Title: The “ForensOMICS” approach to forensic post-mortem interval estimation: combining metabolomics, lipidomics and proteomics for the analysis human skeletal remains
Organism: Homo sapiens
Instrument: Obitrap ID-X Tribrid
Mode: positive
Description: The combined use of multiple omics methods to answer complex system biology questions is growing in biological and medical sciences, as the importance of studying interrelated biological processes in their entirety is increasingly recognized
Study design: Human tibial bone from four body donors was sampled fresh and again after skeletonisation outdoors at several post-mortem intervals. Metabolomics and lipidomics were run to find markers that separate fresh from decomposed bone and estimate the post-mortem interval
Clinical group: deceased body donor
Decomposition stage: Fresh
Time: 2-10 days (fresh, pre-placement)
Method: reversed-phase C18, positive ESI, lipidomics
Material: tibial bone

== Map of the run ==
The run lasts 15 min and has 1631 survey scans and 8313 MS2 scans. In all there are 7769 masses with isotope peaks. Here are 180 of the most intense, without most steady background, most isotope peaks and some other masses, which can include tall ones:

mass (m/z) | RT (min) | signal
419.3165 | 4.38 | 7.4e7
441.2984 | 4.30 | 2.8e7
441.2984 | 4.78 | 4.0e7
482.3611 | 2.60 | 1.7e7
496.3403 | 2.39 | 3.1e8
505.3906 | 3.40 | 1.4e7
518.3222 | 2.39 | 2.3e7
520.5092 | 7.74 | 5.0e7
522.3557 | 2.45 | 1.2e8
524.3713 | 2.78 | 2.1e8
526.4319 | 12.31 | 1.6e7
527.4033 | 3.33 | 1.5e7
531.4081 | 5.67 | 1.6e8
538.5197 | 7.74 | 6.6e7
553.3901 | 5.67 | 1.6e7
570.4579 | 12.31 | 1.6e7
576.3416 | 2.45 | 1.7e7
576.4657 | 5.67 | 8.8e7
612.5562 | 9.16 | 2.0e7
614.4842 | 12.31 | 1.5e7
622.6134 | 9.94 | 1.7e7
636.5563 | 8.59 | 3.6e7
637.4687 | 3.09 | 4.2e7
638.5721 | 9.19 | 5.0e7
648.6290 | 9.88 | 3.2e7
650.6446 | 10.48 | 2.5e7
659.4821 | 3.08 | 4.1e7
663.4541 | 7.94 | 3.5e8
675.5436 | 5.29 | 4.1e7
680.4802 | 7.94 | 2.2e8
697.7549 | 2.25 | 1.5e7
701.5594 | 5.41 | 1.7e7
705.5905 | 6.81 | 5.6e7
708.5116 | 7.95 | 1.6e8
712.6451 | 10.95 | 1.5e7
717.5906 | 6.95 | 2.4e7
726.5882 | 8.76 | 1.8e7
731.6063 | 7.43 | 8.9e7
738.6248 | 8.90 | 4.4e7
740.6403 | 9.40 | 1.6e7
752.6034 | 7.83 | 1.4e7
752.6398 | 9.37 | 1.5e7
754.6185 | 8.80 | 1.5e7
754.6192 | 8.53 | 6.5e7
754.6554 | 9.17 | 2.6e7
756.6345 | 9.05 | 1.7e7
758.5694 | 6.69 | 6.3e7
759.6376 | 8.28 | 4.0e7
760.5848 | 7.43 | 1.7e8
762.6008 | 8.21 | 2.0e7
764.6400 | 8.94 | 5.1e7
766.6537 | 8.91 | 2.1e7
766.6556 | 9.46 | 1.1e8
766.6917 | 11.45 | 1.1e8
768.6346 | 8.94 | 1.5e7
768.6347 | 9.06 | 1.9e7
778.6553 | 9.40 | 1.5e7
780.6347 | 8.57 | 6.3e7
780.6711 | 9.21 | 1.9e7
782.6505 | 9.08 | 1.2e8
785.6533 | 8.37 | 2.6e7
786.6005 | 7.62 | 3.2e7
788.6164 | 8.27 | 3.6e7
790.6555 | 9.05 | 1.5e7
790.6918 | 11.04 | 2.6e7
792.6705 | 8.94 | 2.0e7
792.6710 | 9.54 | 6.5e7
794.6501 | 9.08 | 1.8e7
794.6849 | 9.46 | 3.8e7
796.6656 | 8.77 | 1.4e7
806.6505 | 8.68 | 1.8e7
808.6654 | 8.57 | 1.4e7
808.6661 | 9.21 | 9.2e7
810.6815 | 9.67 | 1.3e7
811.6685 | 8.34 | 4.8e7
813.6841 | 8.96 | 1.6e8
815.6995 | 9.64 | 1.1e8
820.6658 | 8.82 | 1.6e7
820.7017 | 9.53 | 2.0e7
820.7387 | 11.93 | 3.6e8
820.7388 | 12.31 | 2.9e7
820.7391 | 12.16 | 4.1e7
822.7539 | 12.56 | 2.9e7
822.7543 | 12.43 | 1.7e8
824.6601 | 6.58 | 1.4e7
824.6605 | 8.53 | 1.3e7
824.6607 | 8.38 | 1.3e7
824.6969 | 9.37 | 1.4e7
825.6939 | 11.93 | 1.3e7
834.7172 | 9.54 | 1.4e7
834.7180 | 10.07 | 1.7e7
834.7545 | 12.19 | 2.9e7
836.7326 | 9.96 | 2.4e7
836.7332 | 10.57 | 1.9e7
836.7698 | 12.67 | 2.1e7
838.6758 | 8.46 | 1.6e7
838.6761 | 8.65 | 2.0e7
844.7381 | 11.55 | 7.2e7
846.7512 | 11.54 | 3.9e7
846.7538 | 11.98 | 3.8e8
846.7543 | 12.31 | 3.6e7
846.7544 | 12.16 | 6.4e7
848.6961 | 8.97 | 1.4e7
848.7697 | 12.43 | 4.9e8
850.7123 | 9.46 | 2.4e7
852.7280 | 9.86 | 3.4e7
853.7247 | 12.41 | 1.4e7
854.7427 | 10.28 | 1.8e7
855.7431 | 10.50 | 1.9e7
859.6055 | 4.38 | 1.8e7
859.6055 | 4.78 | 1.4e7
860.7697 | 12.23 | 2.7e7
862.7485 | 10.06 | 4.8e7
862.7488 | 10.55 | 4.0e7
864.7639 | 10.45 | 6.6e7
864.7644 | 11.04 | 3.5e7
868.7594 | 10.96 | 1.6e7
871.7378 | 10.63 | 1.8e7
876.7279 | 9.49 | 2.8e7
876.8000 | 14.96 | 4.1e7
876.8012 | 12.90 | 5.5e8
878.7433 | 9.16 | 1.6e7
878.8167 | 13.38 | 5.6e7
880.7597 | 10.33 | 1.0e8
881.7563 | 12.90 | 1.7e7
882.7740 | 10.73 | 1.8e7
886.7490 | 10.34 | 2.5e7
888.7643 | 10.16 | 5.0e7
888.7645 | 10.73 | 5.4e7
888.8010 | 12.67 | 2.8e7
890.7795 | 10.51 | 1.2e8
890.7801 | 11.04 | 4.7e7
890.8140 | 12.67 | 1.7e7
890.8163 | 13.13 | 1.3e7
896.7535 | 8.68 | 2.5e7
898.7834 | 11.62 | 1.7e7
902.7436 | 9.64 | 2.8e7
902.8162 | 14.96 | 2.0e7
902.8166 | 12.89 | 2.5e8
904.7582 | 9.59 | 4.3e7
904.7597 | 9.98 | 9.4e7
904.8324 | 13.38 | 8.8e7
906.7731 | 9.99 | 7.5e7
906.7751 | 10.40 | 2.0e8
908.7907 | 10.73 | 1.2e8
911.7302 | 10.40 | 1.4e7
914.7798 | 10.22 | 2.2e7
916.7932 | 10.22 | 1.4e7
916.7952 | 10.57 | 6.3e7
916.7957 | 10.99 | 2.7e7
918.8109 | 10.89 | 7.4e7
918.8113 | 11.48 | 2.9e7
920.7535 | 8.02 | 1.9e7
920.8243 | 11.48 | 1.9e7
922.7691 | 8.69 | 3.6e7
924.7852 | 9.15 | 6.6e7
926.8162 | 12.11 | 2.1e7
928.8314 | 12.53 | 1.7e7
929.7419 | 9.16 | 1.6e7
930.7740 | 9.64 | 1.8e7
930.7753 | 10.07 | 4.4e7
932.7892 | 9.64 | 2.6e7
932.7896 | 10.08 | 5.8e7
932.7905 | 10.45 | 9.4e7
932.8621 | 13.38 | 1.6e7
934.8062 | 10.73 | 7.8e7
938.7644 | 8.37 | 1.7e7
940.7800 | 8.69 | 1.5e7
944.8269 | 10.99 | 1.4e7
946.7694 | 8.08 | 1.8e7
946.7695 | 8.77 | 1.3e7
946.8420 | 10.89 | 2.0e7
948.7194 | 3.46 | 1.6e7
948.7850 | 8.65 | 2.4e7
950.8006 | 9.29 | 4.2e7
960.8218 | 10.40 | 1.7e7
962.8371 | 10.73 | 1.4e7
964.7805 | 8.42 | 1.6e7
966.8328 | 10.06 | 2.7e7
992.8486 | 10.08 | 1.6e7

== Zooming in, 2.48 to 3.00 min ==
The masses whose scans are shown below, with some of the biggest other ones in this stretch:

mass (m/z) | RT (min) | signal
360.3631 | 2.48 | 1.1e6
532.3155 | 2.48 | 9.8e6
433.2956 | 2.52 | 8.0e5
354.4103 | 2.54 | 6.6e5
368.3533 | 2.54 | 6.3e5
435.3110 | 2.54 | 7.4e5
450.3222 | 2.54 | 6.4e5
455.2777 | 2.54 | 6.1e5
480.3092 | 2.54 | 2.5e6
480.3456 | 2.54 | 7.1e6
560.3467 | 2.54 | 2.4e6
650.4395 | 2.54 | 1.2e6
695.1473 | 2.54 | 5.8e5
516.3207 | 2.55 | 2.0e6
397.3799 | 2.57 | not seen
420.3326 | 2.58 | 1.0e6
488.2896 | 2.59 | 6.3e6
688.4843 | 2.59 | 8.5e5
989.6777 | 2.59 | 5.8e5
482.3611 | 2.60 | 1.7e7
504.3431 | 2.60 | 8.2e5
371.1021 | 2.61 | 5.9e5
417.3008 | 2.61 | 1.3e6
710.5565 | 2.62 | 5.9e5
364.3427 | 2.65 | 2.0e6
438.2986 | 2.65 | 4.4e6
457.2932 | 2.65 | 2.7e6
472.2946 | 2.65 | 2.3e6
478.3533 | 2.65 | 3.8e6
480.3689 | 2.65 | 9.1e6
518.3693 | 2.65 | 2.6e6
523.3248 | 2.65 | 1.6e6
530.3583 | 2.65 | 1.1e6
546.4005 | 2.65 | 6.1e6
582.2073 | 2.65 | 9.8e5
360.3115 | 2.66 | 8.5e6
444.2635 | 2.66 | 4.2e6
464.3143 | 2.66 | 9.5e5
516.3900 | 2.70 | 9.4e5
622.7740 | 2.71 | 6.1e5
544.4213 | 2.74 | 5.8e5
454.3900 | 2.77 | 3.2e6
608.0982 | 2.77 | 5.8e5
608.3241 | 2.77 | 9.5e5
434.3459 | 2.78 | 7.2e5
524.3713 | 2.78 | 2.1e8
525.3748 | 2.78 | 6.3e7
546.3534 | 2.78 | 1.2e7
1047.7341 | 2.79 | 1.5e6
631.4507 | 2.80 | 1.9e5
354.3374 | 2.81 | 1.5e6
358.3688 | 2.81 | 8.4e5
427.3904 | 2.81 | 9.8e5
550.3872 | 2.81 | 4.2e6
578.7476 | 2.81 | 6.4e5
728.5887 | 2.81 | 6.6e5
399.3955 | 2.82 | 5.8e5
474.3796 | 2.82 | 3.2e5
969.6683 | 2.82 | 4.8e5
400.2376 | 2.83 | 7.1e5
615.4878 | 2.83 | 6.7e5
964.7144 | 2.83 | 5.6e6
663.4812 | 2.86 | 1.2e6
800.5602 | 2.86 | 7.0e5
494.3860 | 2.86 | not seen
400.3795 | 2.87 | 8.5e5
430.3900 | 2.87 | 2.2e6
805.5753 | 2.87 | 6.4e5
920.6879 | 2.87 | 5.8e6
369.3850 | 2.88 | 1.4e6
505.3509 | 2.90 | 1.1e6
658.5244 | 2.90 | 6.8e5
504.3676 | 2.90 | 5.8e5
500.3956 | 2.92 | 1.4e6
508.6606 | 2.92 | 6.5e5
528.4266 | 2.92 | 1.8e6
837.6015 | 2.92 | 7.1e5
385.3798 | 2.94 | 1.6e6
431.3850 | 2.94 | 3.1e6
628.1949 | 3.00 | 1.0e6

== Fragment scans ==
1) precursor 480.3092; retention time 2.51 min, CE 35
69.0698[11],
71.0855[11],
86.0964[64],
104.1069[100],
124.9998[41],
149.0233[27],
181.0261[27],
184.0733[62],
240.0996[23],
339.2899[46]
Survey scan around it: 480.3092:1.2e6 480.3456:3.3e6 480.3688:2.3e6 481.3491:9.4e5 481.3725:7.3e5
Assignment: The ion is C23H47NO7P+. Class: Glycerophospholipids.
Fragment ions:
  69.0698 = C5H9+
  71.0855 = C5H11+
  86.0964 = C5H12N+
  104.1069 = C5H14NO+
  124.9998 = C2H6O4P+
  149.0233 = C8H5O3+
  181.0261 = C5H10O5P+
  184.0733 = C5H15NO4P+
  240.0996 = C8H19NO5P+
  339.2899 = C21H39O3+ (loss of C2H8NO4P)

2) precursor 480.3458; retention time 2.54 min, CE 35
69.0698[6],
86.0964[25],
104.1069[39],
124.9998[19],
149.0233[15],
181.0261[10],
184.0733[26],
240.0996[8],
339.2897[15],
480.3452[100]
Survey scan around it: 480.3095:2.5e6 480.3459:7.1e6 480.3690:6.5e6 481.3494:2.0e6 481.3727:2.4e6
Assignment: Likely formula C24H50NO6P ([M+H]+, ion C24H51NO6P+). Class: Glycerophospholipids.
Fragment ions:
  69.0698 = C5H9+
  86.0964 = C5H12N+
  104.1069 = C5H14NO+
  124.9998 = C2H6O4P+
  149.0233 = C8H5O3+
  181.0261 = C5H10O5P+
  184.0733 = C5H15NO4P+
  240.0996 = C8H19NO5P+
  339.2897 = C21H39O3+
  480.3452 = precursor

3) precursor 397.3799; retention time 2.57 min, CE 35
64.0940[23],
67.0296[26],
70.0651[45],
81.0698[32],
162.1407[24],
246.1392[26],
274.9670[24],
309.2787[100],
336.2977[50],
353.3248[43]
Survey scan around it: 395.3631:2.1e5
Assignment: Low-mass fragments fit 81.0698 C6H9+, 70.0651 C4H8N+, 67.0296 C3H3N2+. Commonly read as 70.0651 (proline immonium), though other structures fit. No formula scored well. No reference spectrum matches.

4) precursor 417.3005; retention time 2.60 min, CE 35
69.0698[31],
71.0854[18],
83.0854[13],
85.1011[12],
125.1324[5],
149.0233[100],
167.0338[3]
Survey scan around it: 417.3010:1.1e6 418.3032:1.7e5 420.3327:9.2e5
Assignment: Ion formula probably C26H41O4+.
Fragment ions:
  69.0698 = C5H9+
  71.0854 = C5H11+
  83.0854 = C6H11+
  85.1011 = C6H13+
  125.1324 = C9H17+
  149.0233 = C8H5O3+

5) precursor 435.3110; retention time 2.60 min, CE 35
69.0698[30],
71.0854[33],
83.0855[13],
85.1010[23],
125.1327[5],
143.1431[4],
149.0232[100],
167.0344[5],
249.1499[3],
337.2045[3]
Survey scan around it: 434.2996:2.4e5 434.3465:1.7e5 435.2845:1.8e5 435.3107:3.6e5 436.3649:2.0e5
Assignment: Likely formula C26H42O5 ([M+H]+, ion C26H43O5+). Another ion of the same compound would help confirm this.
Fragment ions:
  69.0698 = C5H9+
  71.0854 = C5H11+
  83.0855 = C6H11+
  85.1010 = C6H13+
  125.1327 = C9H17+
  143.1431 = C9H19O+
  149.0232 = C8H5O3+
  167.0344 = C8H7O4+

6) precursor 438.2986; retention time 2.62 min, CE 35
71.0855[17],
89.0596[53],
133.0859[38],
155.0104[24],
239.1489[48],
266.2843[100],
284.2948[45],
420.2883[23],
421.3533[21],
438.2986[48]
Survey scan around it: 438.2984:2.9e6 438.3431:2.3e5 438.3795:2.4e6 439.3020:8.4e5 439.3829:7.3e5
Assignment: C21H44NO6P, [M+H]+: LPE O-16:1 or an isomer (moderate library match). Class: ether lysophosphatidylethanolamine.
Fragment ions:
  266.2843 = C18H36N+ (loss of C3H9O6P)
  284.2948 = C18H38NO+ (loss of C3H7O5P)
  438.2986 = precursor

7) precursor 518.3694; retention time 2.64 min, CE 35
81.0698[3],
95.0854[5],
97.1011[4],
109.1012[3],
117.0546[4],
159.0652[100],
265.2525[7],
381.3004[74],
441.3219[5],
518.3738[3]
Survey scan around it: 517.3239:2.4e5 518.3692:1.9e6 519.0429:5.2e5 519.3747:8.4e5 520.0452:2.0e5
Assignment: Likely formula C27H48O8 ([M+NH4]+, ion C27H52NO8+).
Chance of each structure for C27H48O8 [M+NH4]+:
  2,3-diacetyloxypropyl 12-acetyloxyoctadecanoate, CCCCCCC(CCCCCCCCCCC(=O)OCC(COC(C)=O)OC(C)=O)OC(C)=O: 45%
  1,3-diacetyloxypropan-2-yl 12-acetyloxyoctadecanoate, CCCCCCC(CCCCCCCCCCC(=O)OC(COC(C)=O)COC(C)=O)OC(C)=O: 7%
  CCCCCCCC(CCCCCCCCCC(=O)OCC(COC(C)=O)OC(C)=O)OC(C)=O: 6%
  2,3-diacetyloxypropyl 9-acetyloxyoctadecanoate, CCCCCCCCCC(CCCCCCCC(=O)OCC(COC(C)=O)OC(C)=O)OC(C)=O: 4%
  1,3-diacetyloxypropan-2-yl 10-acetyloxyoctadecanoate, CCCCCCCCC(CCCCCCCCC(=O)OC(COC(C)=O)COC(C)=O)OC(C)=O: 3%
  none of these: 35%
Fragment ions:
  95.0854 = C7H11+
  159.0652 = C7H11O4+
  265.2525 = C18H33O+
  381.3004 = C23H41O4+ (loss of C4H11NO4)
  441.3219 = C25H45O6+ (loss of C2H7NO2)
  518.3738 = precursor

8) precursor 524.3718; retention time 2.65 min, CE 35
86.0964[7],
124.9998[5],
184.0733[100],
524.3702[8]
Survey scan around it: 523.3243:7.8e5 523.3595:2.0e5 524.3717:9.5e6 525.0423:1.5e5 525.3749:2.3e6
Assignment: The ion is C26H55NO7P+. Class: Glycerophospholipids.
Fragment ions:
  86.0964 = C5H12N+
  124.9998 = C2H6O4P+
  184.0733 = C5H15NO4P+
  524.3702 = precursor

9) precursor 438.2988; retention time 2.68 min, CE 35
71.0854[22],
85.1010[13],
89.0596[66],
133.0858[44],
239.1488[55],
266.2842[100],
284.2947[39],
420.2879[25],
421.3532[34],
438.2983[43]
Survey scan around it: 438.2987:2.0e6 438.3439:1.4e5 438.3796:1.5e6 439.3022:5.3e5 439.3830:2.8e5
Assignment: Tentative: LPE O-16:1 (C21H44NO6P, [M+H]+). The chain is known only by its carbons and double bonds. Class: ether lysophosphatidylethanolamine.
Fragment ions:
  85.1010 = C6H13+
  266.2842 = C18H36N+ (loss of C3H9O6P)
  284.2947 = C18H38NO+ (loss of C3H7O5P)
  438.2983 = precursor

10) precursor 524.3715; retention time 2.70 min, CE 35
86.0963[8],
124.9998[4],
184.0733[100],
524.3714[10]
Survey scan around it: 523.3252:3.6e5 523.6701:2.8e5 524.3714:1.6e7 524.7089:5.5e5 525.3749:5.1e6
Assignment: The ion is C26H55NO7P+. Class: Glycerophospholipids.
Fragment ions:
  86.0963 = C5H12N+
  124.9998 = C2H6O4P+
  184.0733 = C5H15NO4P+
  524.3714 = precursor

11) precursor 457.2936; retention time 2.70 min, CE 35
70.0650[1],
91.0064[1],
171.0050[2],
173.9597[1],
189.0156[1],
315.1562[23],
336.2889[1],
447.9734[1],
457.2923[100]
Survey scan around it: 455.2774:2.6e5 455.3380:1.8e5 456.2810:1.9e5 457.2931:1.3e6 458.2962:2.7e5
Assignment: Likely formula C26H42O5 ([M+Na]+, ion C26H42NaO5+).
Chance of each structure for C26H42O5 [M+Na]+:
  CCCCCCCCCOC(=O)c1ccccc1C(=O)OCC(CCCC)CCOC: 11%
  CCCCCCCCCOC(=O)c1ccccc1C(=O)OCCCCCCCCCO (in silico): 7%
  none of these: 82%
Fragment ions:
  189.0156 = C8H6NaO4+
  315.1562 = C17H24NaO4+ (loss of C9H18O)
  457.2923 = precursor

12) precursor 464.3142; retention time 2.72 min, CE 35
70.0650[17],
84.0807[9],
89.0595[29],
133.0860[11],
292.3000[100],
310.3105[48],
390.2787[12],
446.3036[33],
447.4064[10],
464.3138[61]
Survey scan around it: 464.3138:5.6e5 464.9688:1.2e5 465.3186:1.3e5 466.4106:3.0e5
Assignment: The ion is C23H47NO6P+. Class: Glycerophospholipids.
Fragment ions:
  70.0650 = C4H8N+
  84.0807 = C5H10N+
  292.3000 = C20H38N+ (loss of C3H9O6P)
  310.3105 = C20H40NO+ (loss of C3H7O5P)
  446.3036 = C23H45NO5P+ (loss of H2O)
  464.3138 = precursor

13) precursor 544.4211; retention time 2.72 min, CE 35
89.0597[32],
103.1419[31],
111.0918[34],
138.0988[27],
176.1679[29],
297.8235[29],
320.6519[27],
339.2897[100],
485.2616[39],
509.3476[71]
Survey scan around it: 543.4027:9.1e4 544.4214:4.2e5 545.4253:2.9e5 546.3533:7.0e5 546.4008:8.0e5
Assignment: Low-mass fragments fit 111.0918 C6H11N2+, 89.0597 C4H9O2+. Commonly read as 89.0597 (polyethylene glycol unit), though other structures fit. No formula scored well. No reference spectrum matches.

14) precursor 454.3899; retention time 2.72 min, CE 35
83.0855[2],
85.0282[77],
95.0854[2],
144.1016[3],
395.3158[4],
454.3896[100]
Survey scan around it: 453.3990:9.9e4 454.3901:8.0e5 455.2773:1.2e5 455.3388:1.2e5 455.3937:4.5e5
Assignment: Lipid: CAR 20:1 (C27H51NO4, [M+H]+).
Fragment ions:
  85.0282 = C4H5O2+
  395.3158 = C24H43O4+ (loss of C3H9N)
  454.3896 = precursor

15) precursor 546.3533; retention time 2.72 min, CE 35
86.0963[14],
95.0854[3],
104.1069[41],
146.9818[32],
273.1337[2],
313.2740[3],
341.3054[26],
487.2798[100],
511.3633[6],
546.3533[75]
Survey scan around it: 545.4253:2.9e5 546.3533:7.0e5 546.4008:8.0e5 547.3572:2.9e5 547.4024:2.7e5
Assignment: Appears at about the same time as scan 8, and the two masses fit one molecule, C26H54NO7P, as [M+H]+ there and [M+Na]+ here. LPC 18:0, C26H54NO7P, [M+Na]+ (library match). (lysophosphatidylcholine).
Fragment ions:
  86.0963 = C5H12N+
  95.0854 = C7H11+
  104.1069 = C5H14NO+
  146.9818 = C2H5NaO4P+
  341.3054 = C21H41O3+
  487.2798 = C23H45NaO7P+ (loss of C3H9N)
  546.3533 = precursor

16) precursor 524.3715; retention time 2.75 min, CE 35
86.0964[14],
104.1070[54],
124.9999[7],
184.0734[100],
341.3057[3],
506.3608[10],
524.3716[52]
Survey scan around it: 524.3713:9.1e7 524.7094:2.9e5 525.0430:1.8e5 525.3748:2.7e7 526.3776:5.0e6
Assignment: Comes out with scan 15, and the two masses fit one molecule, C26H54NO7P, as [M+Na]+ there and [M+H]+ here. lysophosphatidylcholine; LPC 18:0; C26H54NO7P; [M+H]+. The spectrum gives chain length, not branching or attachment site.
Fragment ions:
  86.0964 = C5H12N+
  104.1070 = C5H14NO+
  124.9999 = C2H6O4P+
  184.0734 = C5H15NO4P+
  506.3608 = C26H53NO6P+ (loss of H2O)
  524.3716 = precursor

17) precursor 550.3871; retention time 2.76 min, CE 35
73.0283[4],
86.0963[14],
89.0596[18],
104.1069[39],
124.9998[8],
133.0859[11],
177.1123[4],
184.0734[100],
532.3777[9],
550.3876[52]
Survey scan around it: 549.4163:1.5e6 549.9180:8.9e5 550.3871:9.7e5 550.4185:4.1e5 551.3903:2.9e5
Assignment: The ion is C28H57NO7P+. Class: Glycerophospholipids.
Fragment ions:
  86.0963 = C5H12N+
  104.1069 = C5H14NO+
  124.9998 = C2H6O4P+
  184.0734 = C5H15NO4P+
  532.3777 = C28H55NO6P+ (loss of H2O)
  550.3876 = precursor

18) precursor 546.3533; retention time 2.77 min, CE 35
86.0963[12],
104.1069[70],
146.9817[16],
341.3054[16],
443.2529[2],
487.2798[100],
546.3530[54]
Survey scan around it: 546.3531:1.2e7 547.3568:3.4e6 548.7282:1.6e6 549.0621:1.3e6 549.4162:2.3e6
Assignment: Elutes with scan 8, and the two masses fit one molecule, C26H54NO7P, as [M+H]+ there and [M+Na]+ here. [M+Na]+ of LPC 18:0, C26H54NO7P; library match, given at the level the spectrum supports. Compound class: lysophosphatidylcholine.
Fragment ions:
  86.0963 = C5H12N+
  104.1069 = C5H14NO+
  146.9817 = C2H5NaO4P+
  341.3054 = C21H41O3+
  443.2529 = C21H41NaO6P+ (loss of C5H13NO)
  487.2798 = C23H45NaO7P+ (loss of C3H9N)
  546.3530 = precursor

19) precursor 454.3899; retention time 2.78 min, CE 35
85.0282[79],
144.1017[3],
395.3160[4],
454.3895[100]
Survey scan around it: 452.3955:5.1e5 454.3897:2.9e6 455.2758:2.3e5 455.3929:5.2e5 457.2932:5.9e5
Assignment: [M+H]+ of CAR 20:1, C27H51NO4; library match, given at the level the spectrum supports. (acylcarnitine).
Fragment ions:
  85.0282 = C4H5O2+
  144.1017 = C7H14NO2+
  395.3160 = C24H43O4+ (loss of C3H9N)
  454.3895 = precursor

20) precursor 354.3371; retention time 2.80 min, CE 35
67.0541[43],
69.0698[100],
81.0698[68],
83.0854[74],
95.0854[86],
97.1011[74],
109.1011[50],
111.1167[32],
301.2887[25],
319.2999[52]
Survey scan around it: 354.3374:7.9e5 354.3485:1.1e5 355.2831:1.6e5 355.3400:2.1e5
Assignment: The ion is C22H44NO2+.
Fragment ions:
  67.0541 = C5H7+
  69.0698 = C5H9+
  81.0698 = C6H9+
  83.0854 = C6H11+
  95.0854 = C7H11+
  97.1011 = C7H13+
  109.1011 = C8H13+
  111.1167 = C8H15+
  301.2887 = C22H37+ (loss of 2 H2O + NH3)
  319.2999 = C22H39O+ (loss of H2O + NH3)

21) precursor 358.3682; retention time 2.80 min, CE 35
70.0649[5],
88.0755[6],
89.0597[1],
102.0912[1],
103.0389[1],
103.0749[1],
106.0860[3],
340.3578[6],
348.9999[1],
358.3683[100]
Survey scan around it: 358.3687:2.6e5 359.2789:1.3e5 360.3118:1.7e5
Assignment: The ion is C22H48NO2+.
Fragment ions:
  103.0749 = C5H11O2+
  340.3578 = C22H46NO+ (loss of H2O)
  358.3683 = precursor

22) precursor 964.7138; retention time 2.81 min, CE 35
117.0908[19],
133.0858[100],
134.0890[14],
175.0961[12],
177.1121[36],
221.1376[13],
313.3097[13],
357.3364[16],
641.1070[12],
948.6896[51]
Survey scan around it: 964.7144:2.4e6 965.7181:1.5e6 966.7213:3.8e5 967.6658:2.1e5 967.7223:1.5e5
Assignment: Likely formula C48H98O17 ([M+NH4]+, ion C48H102NO17+). Class: Organooxygen compounds.
Chance of each structure for C48H98O17 [M+NH4]+:
  CCCCCCCCCCCCCCCCOCCOCCOCCOCCOCCOCCOCCOCCOCCOCCOCCOCCOCCOCCOCCOCCO: 49%
  none of these: 51%
Fragment ions:
  117.0908 = C6H13O2+
  175.0961 = C8H15O4+
  177.1121 = C8H17O4+
  221.1376 = C10H21O5+
  313.3097 = C20H41O2+
  357.3364 = C22H45O3+

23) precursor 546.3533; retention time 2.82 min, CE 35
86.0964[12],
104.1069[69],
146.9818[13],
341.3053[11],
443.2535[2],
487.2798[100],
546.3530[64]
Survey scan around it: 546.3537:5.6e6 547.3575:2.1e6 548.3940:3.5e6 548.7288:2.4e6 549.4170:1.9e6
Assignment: Elutes with scan 8, and together they fit one molecule, C26H54NO7P, as [M+H]+ there and [M+Na]+ here. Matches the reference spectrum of LPC 18:0: C26H54NO7P, ion [M+Na]+. Branching and the place of the chain on the backbone are not determined. (lysophosphatidylcholine).
Fragment ions:
  86.0964 = C5H12N+
  104.1069 = C5H14NO+
  146.9818 = C2H5NaO4P+
  341.3053 = C21H41O3+
  443.2535 = C21H41NaO6P+ (loss of C5H13NO)
  487.2798 = C23H45NaO7P+ (loss of C3H9N)
  546.3530 = precursor

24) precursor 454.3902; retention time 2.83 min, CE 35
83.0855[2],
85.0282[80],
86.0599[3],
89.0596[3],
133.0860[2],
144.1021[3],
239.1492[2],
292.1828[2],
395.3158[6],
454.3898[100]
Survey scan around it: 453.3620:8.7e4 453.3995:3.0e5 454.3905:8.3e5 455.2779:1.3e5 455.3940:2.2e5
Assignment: Level 3: CAR 20:1 | C27H51NO4 | [M+H]+. Double-bond position and branching are not determined.
Fragment ions:
  85.0282 = C4H5O2+
  86.0599 = C4H8NO+
  144.1021 = C7H14NO2+
  395.3158 = C24H43O4+ (loss of C3H9N)
  454.3898 = precursor

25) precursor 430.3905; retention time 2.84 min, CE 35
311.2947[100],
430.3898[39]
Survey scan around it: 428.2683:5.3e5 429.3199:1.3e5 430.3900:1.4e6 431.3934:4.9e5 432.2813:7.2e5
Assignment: The ion is C25H52NO4+. Class: Fatty Acyls.
Chance of each structure for C25H52NO4 [M]+:
  bis(2-hydroxyethyl)-methyl-(2-octadecanoyloxyethyl)azanium, CCCCCCCCCCCCCCCCCC(=O)OCC[N+](C)(CCO)CCO: 36%
  none of these: 64%
Fragment ions:
  311.2947 = C20H39O2+ (loss of C5H13NO2)
  430.3898 = precursor

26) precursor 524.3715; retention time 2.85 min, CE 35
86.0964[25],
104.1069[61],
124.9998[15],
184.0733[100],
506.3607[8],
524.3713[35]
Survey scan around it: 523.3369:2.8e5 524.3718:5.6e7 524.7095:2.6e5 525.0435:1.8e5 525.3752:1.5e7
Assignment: Comes out with scan 15, and together they fit one molecule, C26H54NO7P, as [M+Na]+ there and [M+H]+ here. Fragments are those of a lysophosphatidylcholine. Mass fits LPC 18:0, C26H54NO7P, as [M+H]+. The spectrum gives chain length, not branching or attachment site.
Fragment ions:
  86.0964 = C5H12N+
  104.1069 = C5H14NO+
  124.9998 = C2H6O4P+
  184.0733 = C5H15NO4P+
  506.3607 = C26H53NO6P+ (loss of H2O)
  524.3713 = precursor

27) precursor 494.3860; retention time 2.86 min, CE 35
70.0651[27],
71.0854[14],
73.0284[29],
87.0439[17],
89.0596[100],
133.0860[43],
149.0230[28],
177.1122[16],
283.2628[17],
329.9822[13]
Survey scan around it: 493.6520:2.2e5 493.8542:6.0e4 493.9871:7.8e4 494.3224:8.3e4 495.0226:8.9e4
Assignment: Low-mass fragments fit 89.0596 C4H9O2+, 87.0439 C4H7O2+, 73.0284 C3H5O2+, 71.0854 C5H11+, 70.0651 C4H8N+. Commonly read as 89.0596 (polyethylene glycol unit), 70.0651 (proline immonium), though other structures fit. No formula scored well. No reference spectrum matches.

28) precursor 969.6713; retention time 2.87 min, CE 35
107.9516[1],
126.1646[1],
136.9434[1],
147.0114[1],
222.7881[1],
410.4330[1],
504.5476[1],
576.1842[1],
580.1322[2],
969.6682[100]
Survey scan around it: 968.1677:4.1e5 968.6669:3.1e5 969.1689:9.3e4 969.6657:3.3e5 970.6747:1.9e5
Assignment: The ion is C48H98NaO17+. Another ion of the same compound would help confirm this.

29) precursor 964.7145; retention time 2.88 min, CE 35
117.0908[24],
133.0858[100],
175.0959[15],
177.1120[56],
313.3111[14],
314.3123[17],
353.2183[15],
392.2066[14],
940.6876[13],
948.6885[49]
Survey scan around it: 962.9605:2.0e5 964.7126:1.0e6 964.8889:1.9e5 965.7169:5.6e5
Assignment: Likely formula C48H98O17 ([M+NH4]+, ion C48H102NO17+). Class: Organooxygen compounds.
Chance of each structure for C48H98O17 [M+NH4]+:
  CCCCCCCCCCCCCCCCOCCOCCOCCOCCOCCOCCOCCOCCOCCOCCOCCOCCOCCOCCOCCOCCO: 49%
  none of these: 51%
Fragment ions:
  117.0908 = C6H13O2+
  175.0959 = C8H15O4+
  177.1120 = C8H17O4+
  313.3111 = C20H41O2+
  353.2183 = C19H31NO5+•
  392.2066 = C21H30NO6+

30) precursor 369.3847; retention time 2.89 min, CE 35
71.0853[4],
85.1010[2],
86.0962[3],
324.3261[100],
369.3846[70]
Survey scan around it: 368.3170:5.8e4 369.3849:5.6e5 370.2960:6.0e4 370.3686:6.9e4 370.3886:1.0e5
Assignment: Likely Stearamidopropyl dimethylamine, CCCCCCCCCCCCCCCCCC(=O)NCCCN(C)C or a close isomer (C23H48N2O, [M+H]+). Class: Fatty Acyls.
Fragment ions:
  324.3261 = C21H42NO+ (loss of C2H7N)
  369.3846 = precursor

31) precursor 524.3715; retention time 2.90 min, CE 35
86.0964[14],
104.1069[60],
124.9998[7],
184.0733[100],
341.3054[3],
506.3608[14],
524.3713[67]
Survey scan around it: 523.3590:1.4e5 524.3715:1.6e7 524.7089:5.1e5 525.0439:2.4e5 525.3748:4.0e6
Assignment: Comes out with scan 15, and together they fit one molecule, C26H54NO7P, as [M+Na]+ there and [M+H]+ here. Lipid: LPC 18:0 (C26H54NO7P, [M+H]+). The spectrum gives chain length, not branching or attachment site.
Fragment ions:
  86.0964 = C5H12N+
  104.1069 = C5H14NO+
  124.9998 = C2H6O4P+
  184.0733 = C5H15NO4P+
  506.3608 = C26H53NO6P+ (loss of H2O)
  524.3713 = precursor

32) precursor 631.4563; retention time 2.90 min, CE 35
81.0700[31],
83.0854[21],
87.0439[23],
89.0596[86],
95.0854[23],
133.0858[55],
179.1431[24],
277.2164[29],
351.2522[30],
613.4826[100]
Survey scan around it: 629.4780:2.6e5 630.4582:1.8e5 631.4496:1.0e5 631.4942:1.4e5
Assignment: Low-mass fragments fit 95.0854 C7H11+, 89.0596 C4H9O2+, 87.0439 C4H7O2+, 83.0854 C6H11+, 81.0700 C6H9+. Commonly read as 89.0596 (polyethylene glycol unit), though other structures fit. No formula scored well. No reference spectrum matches.

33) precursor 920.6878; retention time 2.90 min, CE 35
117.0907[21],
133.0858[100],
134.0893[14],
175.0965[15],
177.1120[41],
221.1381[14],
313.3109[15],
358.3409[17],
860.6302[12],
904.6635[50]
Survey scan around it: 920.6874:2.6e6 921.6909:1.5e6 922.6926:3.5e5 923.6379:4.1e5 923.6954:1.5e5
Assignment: [M+NH4]+ of C46H94O16; a weak lead is CCCCCCCCCCCCCCCCOCCOCCOCCOCCOCCOCCOCCOCCOCCOCCOCCOCCOCCOCCOCCO or something close to it.
Fragment ions:
  117.0907 = C6H13O2+
  175.0965 = C8H15O4+
  177.1120 = C8H17O4+
  221.1381 = C10H21O5+
  313.3109 = C20H41O2+
  860.6302 = C43H90NO15+ (loss of C3H8O)

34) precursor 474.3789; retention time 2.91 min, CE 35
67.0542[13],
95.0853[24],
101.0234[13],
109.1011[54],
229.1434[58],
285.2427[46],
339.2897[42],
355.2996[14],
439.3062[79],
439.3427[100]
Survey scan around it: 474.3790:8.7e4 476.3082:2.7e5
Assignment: Ion formula probably C26H52NO6+.
Fragment ions:
  67.0542 = C5H7+
  95.0853 = C7H11+
  101.0234 = C4H5O3+
  109.1011 = C8H13+
  229.1434 = C12H21O4+
  285.2427 = C17H33O3+ (loss of C9H19NO3)
  339.2897 = C21H39O3+ (loss of C5H13NO3)
  355.2996 = C25H39O+
  439.3427 = C26H47O5+ (loss of H2O + NH3)

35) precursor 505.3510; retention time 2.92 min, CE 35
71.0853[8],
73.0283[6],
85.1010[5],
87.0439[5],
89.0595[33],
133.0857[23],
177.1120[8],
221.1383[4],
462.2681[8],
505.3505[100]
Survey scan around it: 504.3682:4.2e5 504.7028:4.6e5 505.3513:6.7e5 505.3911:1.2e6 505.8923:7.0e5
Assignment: Ion formula probably C28H50NaO6+. The spectrum may be mixed.
Fragment ions:
  71.0853 = C5H11+
  73.0283 = C3H5O2+
  85.1010 = C6H13+
  87.0439 = C4H7O2+
  505.3505 = precursor

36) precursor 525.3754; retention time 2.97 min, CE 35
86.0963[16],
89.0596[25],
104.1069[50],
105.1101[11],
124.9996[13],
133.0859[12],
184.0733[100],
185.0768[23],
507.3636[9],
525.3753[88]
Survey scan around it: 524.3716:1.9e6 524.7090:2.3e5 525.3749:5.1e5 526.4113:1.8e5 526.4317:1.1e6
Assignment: The ion is C26H55NO7P+. Class: Glycerophospholipids. What was isolated is the M+1 isotope of that ion.

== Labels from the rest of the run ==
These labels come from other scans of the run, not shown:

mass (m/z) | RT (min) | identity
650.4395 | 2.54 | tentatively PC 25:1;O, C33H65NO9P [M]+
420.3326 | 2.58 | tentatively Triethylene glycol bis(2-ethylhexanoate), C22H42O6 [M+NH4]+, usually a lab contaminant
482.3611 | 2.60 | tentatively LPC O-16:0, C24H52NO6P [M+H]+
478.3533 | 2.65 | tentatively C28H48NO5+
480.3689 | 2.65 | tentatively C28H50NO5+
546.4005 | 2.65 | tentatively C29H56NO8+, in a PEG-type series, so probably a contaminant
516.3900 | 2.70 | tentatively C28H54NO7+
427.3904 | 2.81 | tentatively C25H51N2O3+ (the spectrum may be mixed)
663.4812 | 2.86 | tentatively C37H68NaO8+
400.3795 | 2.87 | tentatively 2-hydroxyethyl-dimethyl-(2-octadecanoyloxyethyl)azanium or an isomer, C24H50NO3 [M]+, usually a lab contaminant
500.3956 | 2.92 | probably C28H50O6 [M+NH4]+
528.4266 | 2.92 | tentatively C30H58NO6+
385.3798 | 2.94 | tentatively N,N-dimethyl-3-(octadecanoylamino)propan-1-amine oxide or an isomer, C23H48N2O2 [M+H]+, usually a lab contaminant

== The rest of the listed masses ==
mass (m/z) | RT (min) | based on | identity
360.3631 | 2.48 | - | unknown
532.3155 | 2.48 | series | likely a PEG-type polymer or detergent, in a series 44.026 Da apart in neutral mass
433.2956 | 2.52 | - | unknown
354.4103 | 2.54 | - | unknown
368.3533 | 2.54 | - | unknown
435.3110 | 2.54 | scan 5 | probably C26H42O5 [M+H]+
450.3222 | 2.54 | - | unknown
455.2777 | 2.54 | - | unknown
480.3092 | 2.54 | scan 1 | C23H47NO7P+
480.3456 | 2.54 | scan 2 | probably C24H50NO6P [M+H]+
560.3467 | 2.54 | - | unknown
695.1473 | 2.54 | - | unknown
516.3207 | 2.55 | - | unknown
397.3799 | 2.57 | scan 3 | unknown
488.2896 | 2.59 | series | likely a PEG-type polymer or detergent, in a series 44.026 Da apart in neutral mass
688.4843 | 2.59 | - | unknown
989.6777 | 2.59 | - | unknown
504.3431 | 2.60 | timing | probably [M+Na]+ of the molecule that gives 482.3611 (tentatively LPC O-16:0)
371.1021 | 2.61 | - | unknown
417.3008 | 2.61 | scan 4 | tentatively C26H41O4+
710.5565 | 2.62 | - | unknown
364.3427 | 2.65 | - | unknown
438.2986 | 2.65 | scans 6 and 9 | tentatively LPE O-16:1 or an isomer, C21H44NO6P [M+H]+
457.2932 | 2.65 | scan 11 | probably C26H42O5 [M+Na]+
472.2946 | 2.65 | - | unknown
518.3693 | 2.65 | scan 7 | probably C27H48O8 [M+NH4]+
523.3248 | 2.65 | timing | probably [M+Na]+ of the molecule that gives 518.3693 (C27H48O8)
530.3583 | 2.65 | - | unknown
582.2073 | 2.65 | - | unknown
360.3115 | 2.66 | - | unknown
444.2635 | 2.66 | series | likely a PEG-type polymer or detergent, in a series 44.026 Da apart in neutral mass
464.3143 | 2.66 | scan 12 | C23H47NO6P+
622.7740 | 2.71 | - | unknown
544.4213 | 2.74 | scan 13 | unknown
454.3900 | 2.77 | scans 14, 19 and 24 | CAR 20:1, C27H51NO4 [M+H]+
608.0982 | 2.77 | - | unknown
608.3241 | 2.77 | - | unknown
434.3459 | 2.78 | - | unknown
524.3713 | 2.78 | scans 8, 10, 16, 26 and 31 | LPC 18:0, C26H54NO7P [M+H]+
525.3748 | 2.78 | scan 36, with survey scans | probably an isotope peak of 524.3713
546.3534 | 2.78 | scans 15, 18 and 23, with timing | probably [M+Na]+ of the molecule that gives 524.3713 (LPC 18:0)
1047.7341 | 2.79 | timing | probably [2M+H]+ of the molecule that gives 524.3713 (LPC 18:0)
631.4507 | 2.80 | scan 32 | unknown
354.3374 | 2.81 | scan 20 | C22H44NO2+
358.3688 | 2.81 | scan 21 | C22H48NO2+
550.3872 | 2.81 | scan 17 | C28H57NO7P+
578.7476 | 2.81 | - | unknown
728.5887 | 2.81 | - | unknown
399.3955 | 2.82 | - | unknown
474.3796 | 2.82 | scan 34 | tentatively C26H52NO6+
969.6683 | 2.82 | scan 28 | probably C48H98NaO17+
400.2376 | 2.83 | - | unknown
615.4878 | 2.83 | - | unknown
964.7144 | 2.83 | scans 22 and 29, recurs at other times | probably C48H98O17 [M+NH4]+ (perhaps background, or a peak's tail)
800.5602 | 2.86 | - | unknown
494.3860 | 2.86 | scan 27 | unknown
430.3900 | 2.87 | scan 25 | C25H52NO4+
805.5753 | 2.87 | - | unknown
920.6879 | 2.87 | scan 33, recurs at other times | tentatively CCCCCCCCCCCCCCCCOCCOCCOCCOCCOCCOCCOCCOCCOCCOCCOCCOCCOCCOCCOCCO or an isomer, C46H94O16 [M+NH4]+, usually a lab contaminant (perhaps background, or a peak's tail)
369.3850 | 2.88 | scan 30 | likely Stearamidopropyl dimethylamine or an isomer, C23H48N2O [M+H]+, usually a lab contaminant
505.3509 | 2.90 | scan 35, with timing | probably [M+Na]+ of the molecule that gives 500.3956 (C28H50O6)
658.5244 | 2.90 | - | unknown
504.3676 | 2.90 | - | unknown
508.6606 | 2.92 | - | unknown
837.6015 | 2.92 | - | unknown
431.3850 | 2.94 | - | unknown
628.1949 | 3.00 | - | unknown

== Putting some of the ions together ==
- At 2.60 min, 2 masses probably come from one molecule, tentatively LPC O-16:0 (C24H52NO6P): 482.3611 [M+H]+ and 504.3431 [M+Na]+.
- At 2.65 min, 2 masses probably come from one molecule, C27H48O8: 518.3693 [M+NH4]+ and 523.3248 [M+Na]+.
- At 2.78 min, 3 masses probably come from one molecule, LPC 18:0 (C26H54NO7P): 524.3713 [M+H]+, 546.3534 [M+Na]+ and 1047.7341 [2M+H]+.
- At 2.92 min, 2 masses probably come from one molecule, C28H50O6: 500.3956 [M+NH4]+ and 505.3509 [M+Na]+.